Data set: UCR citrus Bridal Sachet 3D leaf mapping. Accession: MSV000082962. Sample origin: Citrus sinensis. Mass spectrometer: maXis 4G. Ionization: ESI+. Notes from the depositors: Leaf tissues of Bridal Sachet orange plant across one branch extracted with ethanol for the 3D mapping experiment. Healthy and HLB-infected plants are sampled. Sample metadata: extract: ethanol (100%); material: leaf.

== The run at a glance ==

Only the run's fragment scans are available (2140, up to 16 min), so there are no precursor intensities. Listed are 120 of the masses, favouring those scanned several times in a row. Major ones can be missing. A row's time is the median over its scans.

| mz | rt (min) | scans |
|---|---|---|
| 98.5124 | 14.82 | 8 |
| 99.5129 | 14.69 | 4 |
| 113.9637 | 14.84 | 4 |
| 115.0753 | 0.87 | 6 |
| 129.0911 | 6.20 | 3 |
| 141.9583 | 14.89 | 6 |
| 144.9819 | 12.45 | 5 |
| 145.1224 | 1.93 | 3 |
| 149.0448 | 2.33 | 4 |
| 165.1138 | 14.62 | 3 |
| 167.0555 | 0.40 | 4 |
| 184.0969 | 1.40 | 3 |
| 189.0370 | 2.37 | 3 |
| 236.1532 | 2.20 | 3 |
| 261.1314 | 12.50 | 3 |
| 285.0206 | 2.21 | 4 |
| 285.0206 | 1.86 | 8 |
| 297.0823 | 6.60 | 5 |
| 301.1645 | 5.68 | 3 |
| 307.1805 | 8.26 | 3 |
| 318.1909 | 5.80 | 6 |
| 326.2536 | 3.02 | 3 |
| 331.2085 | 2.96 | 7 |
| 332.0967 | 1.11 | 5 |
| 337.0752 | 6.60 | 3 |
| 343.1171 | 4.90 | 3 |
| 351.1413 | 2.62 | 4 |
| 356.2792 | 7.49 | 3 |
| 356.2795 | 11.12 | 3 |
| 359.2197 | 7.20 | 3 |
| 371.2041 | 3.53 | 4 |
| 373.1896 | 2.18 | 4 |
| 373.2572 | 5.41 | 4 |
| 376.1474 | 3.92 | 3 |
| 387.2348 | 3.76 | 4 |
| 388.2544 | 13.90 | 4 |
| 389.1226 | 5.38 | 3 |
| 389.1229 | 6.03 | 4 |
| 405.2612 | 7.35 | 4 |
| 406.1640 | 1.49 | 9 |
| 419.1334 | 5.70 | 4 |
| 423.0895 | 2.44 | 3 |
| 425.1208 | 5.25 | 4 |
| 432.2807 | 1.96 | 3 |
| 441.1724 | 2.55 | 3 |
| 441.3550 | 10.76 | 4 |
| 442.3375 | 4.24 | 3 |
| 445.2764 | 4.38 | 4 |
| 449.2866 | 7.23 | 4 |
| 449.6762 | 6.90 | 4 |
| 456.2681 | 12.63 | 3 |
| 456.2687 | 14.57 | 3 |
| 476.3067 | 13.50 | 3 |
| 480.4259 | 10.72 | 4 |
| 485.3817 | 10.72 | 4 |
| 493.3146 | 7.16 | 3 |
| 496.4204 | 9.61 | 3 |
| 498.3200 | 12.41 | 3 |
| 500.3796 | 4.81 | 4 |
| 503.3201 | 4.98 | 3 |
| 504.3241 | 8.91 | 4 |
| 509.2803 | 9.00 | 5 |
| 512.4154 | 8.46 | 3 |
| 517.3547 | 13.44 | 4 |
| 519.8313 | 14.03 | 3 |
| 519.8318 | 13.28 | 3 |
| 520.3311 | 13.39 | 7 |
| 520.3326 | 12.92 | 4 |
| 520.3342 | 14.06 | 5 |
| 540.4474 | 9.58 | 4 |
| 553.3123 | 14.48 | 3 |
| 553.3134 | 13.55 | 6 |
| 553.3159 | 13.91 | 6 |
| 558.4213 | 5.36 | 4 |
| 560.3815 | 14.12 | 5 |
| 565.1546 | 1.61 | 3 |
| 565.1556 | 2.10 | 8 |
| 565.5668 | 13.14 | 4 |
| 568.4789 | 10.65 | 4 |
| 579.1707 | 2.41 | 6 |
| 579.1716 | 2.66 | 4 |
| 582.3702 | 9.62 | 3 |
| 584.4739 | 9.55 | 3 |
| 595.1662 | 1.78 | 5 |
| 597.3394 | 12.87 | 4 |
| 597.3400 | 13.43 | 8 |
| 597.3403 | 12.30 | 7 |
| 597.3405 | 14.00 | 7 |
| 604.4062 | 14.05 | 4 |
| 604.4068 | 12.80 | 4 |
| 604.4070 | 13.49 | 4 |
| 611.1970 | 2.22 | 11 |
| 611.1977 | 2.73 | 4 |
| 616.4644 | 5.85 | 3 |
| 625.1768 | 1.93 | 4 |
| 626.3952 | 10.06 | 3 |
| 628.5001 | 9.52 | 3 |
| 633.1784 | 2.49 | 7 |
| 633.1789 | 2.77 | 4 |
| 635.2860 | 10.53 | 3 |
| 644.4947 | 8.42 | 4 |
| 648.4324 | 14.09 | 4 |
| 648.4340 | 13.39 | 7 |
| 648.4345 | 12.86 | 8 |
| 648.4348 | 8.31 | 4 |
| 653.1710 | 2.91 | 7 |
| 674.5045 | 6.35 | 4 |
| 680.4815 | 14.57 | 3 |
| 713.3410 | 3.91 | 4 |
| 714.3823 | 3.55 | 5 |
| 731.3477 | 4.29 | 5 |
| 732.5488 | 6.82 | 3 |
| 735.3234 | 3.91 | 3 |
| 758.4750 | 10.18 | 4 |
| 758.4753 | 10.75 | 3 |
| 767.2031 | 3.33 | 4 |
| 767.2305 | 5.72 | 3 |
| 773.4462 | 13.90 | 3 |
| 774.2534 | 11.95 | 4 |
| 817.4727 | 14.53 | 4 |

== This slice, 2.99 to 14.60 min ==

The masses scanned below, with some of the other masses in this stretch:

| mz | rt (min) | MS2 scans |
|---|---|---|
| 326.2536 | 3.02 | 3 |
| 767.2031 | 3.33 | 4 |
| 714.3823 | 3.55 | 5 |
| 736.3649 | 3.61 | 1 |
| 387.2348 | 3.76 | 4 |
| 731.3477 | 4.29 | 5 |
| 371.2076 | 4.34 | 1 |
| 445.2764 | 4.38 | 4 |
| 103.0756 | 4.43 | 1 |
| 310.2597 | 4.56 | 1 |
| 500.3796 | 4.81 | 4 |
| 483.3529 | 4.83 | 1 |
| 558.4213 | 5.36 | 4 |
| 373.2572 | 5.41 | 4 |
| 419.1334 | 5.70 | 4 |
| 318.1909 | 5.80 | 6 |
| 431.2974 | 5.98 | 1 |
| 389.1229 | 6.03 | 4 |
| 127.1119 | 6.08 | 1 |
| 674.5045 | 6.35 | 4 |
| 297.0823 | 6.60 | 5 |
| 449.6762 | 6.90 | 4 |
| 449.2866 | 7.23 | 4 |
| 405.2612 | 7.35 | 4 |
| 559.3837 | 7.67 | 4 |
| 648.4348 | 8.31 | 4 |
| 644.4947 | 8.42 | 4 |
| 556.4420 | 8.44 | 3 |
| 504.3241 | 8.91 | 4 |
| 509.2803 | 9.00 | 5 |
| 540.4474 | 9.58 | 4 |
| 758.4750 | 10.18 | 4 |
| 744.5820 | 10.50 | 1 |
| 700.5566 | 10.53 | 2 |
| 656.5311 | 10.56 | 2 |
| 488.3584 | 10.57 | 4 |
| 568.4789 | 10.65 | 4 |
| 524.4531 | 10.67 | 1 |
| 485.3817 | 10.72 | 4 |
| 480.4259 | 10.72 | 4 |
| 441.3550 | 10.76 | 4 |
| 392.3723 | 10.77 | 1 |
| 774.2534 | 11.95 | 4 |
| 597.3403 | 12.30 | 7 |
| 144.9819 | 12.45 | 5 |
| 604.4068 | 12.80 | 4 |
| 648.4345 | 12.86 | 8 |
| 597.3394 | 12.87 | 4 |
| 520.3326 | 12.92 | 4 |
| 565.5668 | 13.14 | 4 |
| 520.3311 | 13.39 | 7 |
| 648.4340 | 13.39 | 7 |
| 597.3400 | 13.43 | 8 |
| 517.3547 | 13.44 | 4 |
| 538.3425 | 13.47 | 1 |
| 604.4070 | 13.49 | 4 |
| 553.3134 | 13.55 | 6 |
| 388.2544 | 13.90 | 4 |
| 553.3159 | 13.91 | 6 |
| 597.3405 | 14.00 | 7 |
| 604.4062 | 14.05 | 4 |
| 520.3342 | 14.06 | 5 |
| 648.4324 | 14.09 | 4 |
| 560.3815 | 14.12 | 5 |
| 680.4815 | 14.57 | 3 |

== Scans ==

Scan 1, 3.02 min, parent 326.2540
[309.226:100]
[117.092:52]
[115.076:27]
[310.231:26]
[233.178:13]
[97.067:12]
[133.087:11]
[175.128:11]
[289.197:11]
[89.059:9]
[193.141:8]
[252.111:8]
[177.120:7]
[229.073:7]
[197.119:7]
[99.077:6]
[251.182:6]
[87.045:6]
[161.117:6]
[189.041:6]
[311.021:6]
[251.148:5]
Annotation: Ion C15H36NO6+, likely [M+NH4]+ of C15H32O6; structure open. Estimated probability 0.95.
Possible structures for C15H32O6 [M+NH4]+ (probability):
- OCCCOCCCOCCCOCCCOCCCO, p=35%
- PPG (5), CC(O)COC(C)COC(C)COC(C)COC(C)CO, p=14%
- CC(O)COCC(C)OC(C)COCC(C)OC(C)CO, p=5%
- not listed, p=46%

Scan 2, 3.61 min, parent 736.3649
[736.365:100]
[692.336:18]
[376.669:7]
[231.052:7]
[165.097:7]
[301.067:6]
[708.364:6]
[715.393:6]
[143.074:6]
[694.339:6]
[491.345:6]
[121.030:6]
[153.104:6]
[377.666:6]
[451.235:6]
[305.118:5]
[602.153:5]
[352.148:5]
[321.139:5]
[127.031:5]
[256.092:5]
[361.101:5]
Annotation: Ion C35H51N7NaO9+, likely [M+Na]+ of C35H51N7O9; structure open. Another ion of the same compound would help confirm this. Estimated probability 0.92.

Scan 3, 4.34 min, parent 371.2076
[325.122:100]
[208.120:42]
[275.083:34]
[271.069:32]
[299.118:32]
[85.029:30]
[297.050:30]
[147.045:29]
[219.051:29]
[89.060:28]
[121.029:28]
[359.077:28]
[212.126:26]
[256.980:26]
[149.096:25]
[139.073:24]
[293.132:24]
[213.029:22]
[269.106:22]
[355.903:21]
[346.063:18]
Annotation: Fragments with one fitting formula: 89.060 C4H9O2+, 85.029 C4H5O2+. Often a marker: 89.060 (polyethylene glycol unit); isomers are possible. No formula scored well. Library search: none.

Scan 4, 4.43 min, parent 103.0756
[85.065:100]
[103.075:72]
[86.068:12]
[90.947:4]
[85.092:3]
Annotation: Ion C5H11O2+, likely [M+H]+ of C5H10O2; structure open. Estimated probability 0.91.
Possible structures for C5H10O2 [M+H]+ (probability):
- 2,3-dimethyloxetan-3-ol, CC1OCC1(C)O, p=17%
- (4-methyloxetan-2-yl)methanol, CC1CC(CO)O1, p=10%
- 2-ethyloxetan-2-ol, CCC1(O)CCO1, p=5%
- not listed, p=68%

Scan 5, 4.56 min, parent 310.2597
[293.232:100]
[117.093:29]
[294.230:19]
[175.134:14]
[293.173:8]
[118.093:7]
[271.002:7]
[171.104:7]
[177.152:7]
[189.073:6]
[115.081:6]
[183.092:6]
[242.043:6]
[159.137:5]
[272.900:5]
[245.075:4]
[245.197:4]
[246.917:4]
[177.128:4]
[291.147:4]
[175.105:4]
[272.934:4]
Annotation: Losses from the precursor: NH3 to 293.232. Ion C15H36NO5+, likely [M+NH4]+ of C15H32O5; structure open. This scan alone may not settle the call. Estimated probability 0.90.
Possible structures for C15H32O5 [M+NH4]+ (probability):
- CCCOCC(C)OCC(C)OCC(C)OCC(C)O, p=7%
- CC(C)OC(C)COC(C)COC(C)COC(C)CO, p=4%
- 2-[2-[2-(2-propoxypropoxy)propoxy]propoxy]propan-1-ol, CCCOC(C)COC(C)COC(C)COC(C)CO (in silico), p=4%
- CCCOCCCOCCCOCCCOCCCO (in silico), p=3%
- CC(O)COC(C)COC(C)COC(C)COC(C)C, p=3%
- not listed, p=79%

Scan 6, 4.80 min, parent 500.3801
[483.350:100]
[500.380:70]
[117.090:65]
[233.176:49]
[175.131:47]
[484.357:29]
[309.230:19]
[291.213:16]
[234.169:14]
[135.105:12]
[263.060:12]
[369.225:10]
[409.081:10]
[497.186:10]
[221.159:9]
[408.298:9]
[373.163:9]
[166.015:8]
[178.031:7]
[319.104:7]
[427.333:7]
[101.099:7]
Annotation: Composition C24H54NO9+; not identified further. Estimated probability 0.98. Class: Organooxygen compounds.

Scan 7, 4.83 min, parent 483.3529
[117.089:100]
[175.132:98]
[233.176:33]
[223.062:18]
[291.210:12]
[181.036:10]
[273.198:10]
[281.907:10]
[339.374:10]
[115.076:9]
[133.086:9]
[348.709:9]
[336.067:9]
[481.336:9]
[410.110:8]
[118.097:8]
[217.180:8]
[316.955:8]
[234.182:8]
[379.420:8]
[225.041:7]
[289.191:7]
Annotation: [M+H]+ of C24H50O9, probably PPG (8), CC(O)COC(C)COC(C)COC(C)COC(C)COC(C)COC(C)COC(C)CO. Estimated probability 0.83.
Possible structures for C24H50O9 [M+H]+ (probability):
- PPG (8), CC(O)COC(C)COC(C)COC(C)COC(C)COC(C)COC(C)COC(C)CO, p=83%
- CC(O)COC(C)COC(C)COC(C)COCC(C)OCC(C)OCC(C)OCC(C)O, p=5%
- not listed, p=12%

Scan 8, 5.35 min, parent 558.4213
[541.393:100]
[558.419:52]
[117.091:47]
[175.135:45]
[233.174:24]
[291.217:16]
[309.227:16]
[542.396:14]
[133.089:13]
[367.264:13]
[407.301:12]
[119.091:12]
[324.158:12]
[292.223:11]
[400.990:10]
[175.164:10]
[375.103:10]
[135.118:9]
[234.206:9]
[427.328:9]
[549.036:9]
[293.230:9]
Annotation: Composition C27H60NO10+; not identified further. Another ion of the same compound would help confirm this. Estimated probability 0.94.

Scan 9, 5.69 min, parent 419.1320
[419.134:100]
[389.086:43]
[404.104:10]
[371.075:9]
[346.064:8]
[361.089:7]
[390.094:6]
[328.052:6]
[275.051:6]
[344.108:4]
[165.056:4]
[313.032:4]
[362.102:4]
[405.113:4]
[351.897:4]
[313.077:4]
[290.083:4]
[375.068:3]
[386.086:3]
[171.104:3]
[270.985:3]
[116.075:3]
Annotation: Ion C21H23O9+, likely [M+H]+ of C21H22O9; structure open. Estimated probability 0.92. Class: Flavonoids.
Possible structures for C21H22O9 [M+H]+ (probability):
- Natsudaidain, COc1ccc(-c2oc3c(OC)c(OC)c(OC)c(OC)c3c(=O)c2O)cc1OC, p=7%
- 6-Hydroxy-3,3',4',5,7,8-hexamethoxyflavone, COc1ccc(-c2oc3c(OC)c(OC)c(O)c(OC)c3c(=O)c2OC)cc1OC, p=5%
- 8-Hydroxy-3,5,7,3',4',5'-hexamethoxyflavone, COc1cc(-c2oc3c(O)c(OC)cc(OC)c3c(=O)c2OC)cc(OC)c1OC, p=4%
- 7-Hydroxy-3,3',4',5,6,8-hexamethoxyflavone, COc1ccc(-c2oc3c(OC)c(O)c(OC)c(OC)c3c(=O)c2OC)cc1OC, p=3%
- not listed, p=81%

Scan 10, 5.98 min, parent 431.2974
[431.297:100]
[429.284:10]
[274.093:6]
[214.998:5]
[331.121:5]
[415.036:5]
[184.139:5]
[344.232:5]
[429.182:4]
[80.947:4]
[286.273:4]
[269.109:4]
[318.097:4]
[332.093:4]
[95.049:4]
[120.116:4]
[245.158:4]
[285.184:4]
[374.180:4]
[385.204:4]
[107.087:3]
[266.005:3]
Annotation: Fragments with one fitting formula: 107.087 C8H11+. No formula scored well. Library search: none.

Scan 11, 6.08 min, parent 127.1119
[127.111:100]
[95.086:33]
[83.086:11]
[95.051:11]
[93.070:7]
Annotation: Ion C8H15O+, likely [M+H]+ of C8H14O; structure open. Estimated probability 0.90.
Possible structures for C8H14O [M+H]+ (probability):
- 3-(methoxymethyl)cyclohexene, COCC1C=CCCC1, p=15%
- 1-methoxy-3-methylidenecyclohexane, C=C1CCCC(OC)C1, p=5%
- 3-methoxy-1-methylbicyclo[3.1.0]hexane, COC1CC2CC2(C)C1, p=4%
- 5-methoxy-1-methylcyclohexene, COC1CCC=C(C)C1, p=3%
- not listed, p=73%

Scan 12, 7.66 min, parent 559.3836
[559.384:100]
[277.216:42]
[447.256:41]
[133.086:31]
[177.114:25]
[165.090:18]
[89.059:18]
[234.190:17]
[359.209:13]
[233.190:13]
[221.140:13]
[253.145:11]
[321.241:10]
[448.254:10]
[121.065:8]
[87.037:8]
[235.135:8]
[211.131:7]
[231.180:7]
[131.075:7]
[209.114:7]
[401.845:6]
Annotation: Ion C30H55O9+, likely [M+H]+ of C30H54O9; structure open. Estimated probability 0.92.
Possible structures for C30H54O9 [M+H]+ (probability):
- Anapoe-X-114, CC(C)(C)CC(C)(C)c1ccc(OCCOCCOCCOCCOCCOCCOCCOCCO)cc1, p=46%
- not listed, p=54%

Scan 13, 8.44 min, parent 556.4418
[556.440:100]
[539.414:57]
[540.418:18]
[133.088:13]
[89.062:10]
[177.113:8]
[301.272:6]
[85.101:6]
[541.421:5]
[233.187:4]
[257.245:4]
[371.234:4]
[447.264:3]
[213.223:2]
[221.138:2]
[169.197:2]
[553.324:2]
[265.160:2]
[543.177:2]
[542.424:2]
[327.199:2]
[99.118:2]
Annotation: Composition C28H62NO9+; not identified further. Estimated probability 1.00.

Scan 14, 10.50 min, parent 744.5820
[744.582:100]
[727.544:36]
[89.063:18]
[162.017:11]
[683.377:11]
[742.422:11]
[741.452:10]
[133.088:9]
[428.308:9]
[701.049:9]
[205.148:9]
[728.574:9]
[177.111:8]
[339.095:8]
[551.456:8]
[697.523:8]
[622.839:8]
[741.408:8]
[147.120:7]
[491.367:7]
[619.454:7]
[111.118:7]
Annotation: Tentative composition C38H82NO12+. The call may need more than this one scan.

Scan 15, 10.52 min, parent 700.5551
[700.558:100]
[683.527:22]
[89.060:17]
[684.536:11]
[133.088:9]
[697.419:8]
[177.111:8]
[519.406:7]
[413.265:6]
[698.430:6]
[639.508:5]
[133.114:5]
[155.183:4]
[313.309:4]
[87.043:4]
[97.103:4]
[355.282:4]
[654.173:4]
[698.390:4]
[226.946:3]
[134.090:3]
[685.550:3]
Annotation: Losses from the precursor: NH3 to 683.527. Tentative composition C36H78NO11+.

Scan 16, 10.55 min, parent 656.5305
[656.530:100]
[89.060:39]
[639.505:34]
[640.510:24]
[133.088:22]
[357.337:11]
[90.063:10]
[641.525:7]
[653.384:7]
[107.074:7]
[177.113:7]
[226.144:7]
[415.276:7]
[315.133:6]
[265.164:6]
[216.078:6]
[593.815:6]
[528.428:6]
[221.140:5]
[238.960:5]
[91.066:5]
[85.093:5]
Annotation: Losses from the precursor: NH3 to 639.505. Tentative composition C34H74NO10+. Estimated probability 0.58.

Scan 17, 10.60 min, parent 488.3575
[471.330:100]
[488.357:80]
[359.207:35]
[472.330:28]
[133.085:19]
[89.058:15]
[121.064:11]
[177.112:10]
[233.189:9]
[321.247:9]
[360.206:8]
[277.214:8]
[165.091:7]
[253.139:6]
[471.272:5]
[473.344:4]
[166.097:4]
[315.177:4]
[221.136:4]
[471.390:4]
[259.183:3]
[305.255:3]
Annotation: Composition C26H50NO7+; not identified further. Estimated probability 0.99.

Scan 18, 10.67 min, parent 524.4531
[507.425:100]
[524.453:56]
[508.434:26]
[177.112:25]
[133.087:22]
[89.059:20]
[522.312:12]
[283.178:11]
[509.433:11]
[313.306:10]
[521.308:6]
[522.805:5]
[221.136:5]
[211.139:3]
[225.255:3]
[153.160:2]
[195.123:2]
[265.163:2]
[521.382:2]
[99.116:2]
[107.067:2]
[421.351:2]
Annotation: Composition C28H62NO7+; not identified further. Estimated probability 1.00. Class: Organooxygen compounds.

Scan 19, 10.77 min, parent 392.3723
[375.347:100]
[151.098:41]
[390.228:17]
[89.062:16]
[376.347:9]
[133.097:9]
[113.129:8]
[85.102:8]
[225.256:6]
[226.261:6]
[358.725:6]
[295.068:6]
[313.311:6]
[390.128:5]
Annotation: Losses from the precursor: NH3 to 375.347. Fragments with one fitting formula: 85.102 C6H13+. No formula scored well. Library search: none.

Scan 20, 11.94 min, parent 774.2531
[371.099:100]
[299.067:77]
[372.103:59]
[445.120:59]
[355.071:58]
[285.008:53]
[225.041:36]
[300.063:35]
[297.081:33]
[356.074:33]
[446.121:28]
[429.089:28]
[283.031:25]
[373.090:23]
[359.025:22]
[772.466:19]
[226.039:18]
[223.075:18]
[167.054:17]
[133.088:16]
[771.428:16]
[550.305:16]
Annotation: Likely siloxane background ion. Estimated probability 0.95.

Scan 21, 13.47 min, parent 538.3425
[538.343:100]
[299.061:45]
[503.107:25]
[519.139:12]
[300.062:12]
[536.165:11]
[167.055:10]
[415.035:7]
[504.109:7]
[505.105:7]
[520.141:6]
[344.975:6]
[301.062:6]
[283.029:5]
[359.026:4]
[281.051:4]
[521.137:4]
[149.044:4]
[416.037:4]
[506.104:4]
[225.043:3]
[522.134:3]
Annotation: Likely siloxane background ion. Estimated probability 0.95.

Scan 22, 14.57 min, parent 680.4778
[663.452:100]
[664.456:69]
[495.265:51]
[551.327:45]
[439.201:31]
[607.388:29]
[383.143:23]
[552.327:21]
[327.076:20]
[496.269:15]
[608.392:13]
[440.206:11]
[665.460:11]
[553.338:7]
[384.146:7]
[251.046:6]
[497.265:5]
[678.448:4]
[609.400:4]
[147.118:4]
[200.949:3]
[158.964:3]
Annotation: Composition C42H67NO4P+; not identified further. Estimated probability 0.94.

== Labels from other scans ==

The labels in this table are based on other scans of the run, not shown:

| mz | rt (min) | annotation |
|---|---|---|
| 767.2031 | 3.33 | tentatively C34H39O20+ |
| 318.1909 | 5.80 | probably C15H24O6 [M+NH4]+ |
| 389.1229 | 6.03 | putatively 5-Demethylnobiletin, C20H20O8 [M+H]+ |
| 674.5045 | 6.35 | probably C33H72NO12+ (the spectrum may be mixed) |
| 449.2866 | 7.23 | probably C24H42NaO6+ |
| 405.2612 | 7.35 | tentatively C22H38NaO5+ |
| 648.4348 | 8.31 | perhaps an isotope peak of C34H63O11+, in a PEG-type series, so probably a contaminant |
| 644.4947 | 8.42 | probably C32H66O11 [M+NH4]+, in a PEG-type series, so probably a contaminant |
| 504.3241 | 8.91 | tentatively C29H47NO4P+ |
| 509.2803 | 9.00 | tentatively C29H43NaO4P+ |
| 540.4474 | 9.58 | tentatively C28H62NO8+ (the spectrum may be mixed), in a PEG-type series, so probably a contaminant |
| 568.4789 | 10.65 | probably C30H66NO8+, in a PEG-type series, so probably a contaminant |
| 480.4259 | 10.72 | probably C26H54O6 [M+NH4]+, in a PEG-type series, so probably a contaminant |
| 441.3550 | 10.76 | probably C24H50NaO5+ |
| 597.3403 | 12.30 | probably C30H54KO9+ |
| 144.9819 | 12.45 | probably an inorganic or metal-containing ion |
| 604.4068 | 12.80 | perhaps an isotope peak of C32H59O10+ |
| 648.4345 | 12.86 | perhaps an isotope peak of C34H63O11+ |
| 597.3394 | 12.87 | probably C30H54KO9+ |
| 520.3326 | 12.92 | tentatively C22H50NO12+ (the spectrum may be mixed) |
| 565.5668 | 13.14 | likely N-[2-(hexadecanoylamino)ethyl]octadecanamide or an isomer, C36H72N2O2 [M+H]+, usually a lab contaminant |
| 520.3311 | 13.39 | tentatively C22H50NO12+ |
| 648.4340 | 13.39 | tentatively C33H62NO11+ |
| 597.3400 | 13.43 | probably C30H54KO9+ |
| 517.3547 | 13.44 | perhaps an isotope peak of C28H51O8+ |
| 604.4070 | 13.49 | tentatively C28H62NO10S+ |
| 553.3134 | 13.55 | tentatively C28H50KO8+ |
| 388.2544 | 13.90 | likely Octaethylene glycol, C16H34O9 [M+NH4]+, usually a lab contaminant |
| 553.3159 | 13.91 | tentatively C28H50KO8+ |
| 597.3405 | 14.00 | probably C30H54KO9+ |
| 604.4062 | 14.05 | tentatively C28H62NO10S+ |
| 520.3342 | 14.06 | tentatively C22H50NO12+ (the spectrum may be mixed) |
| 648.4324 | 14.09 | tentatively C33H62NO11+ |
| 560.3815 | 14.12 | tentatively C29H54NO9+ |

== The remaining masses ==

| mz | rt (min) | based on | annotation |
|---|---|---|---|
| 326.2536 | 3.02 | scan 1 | probably C15H32O6 [M+NH4]+ |
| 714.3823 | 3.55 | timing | probably [M+H]+ of the molecule that gives 736.3649 (C35H51N7O9) |
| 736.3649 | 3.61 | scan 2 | probably C35H51N7O9 [M+Na]+ |
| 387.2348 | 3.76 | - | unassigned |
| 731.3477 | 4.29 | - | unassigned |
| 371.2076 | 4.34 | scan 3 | unassigned |
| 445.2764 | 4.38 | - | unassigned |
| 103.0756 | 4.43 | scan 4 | probably C5H10O2 [M+H]+ |
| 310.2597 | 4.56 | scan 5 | probably C15H32O5 [M+NH4]+ |
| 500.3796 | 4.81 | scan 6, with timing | probably [M+NH4]+ of the molecule that gives 483.3529 (likely PPG (8)), usually a lab contaminant |
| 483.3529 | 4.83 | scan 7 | likely PPG (8), C24H50O9 [M+H]+, usually a lab contaminant |
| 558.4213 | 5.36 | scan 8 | probably C27H60NO10+ |
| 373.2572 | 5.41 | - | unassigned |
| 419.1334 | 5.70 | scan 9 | probably C21H22O9 [M+H]+ |
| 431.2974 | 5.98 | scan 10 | unassigned |
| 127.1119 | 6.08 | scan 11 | probably C8H14O [M+H]+ |
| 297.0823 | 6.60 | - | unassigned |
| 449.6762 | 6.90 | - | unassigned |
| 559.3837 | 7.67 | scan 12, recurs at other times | probably C30H54O9 [M+H]+ (perhaps background, or a peak's tail) |
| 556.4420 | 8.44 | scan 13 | C28H62NO9+, in a PEG-type series, so probably a contaminant |
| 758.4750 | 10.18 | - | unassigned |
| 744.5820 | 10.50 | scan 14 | tentatively C38H82NO12+, in a PEG-type series, so probably a contaminant |
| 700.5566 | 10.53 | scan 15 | tentatively C36H78NO11+, in a PEG-type series, so probably a contaminant |
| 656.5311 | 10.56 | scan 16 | tentatively C34H74NO10+, in a PEG-type series, so probably a contaminant |
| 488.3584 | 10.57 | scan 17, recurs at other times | C26H50NO7+ (perhaps background, or a peak's tail) |
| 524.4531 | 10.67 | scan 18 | C28H62NO7+, in a PEG-type series, so probably a contaminant |
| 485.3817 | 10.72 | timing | probably [M+Na]+ of the molecule that gives 480.4259 (C26H54O6), in a PEG-type series, so probably a contaminant |
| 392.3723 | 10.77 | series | probably an ethoxylated polymer, one of a series with steps of C2H4O |
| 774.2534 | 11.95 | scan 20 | probably a siloxane background ion |
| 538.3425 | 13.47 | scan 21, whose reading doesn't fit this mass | unassigned |
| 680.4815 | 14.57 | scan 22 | C42H67NO4P+ |

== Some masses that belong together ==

- At 3.61 min, 2 masses probably come from one molecule, C35H51N7O9: 736.3649 [M+Na]+ and 714.3823 [M+H]+.
- At 4.83 min, 2 masses probably come from one molecule, likely PPG (8) (C24H50O9), usually a lab contaminant: 483.3529 [M+H]+ and 500.3796 [M+NH4]+.
- At 10.72 min, 2 masses probably come from one molecule, C26H54O6, in a PEG-type series, so probably a contaminant: 480.4259 [M+NH4]+ and 485.3817 [M+Na]+.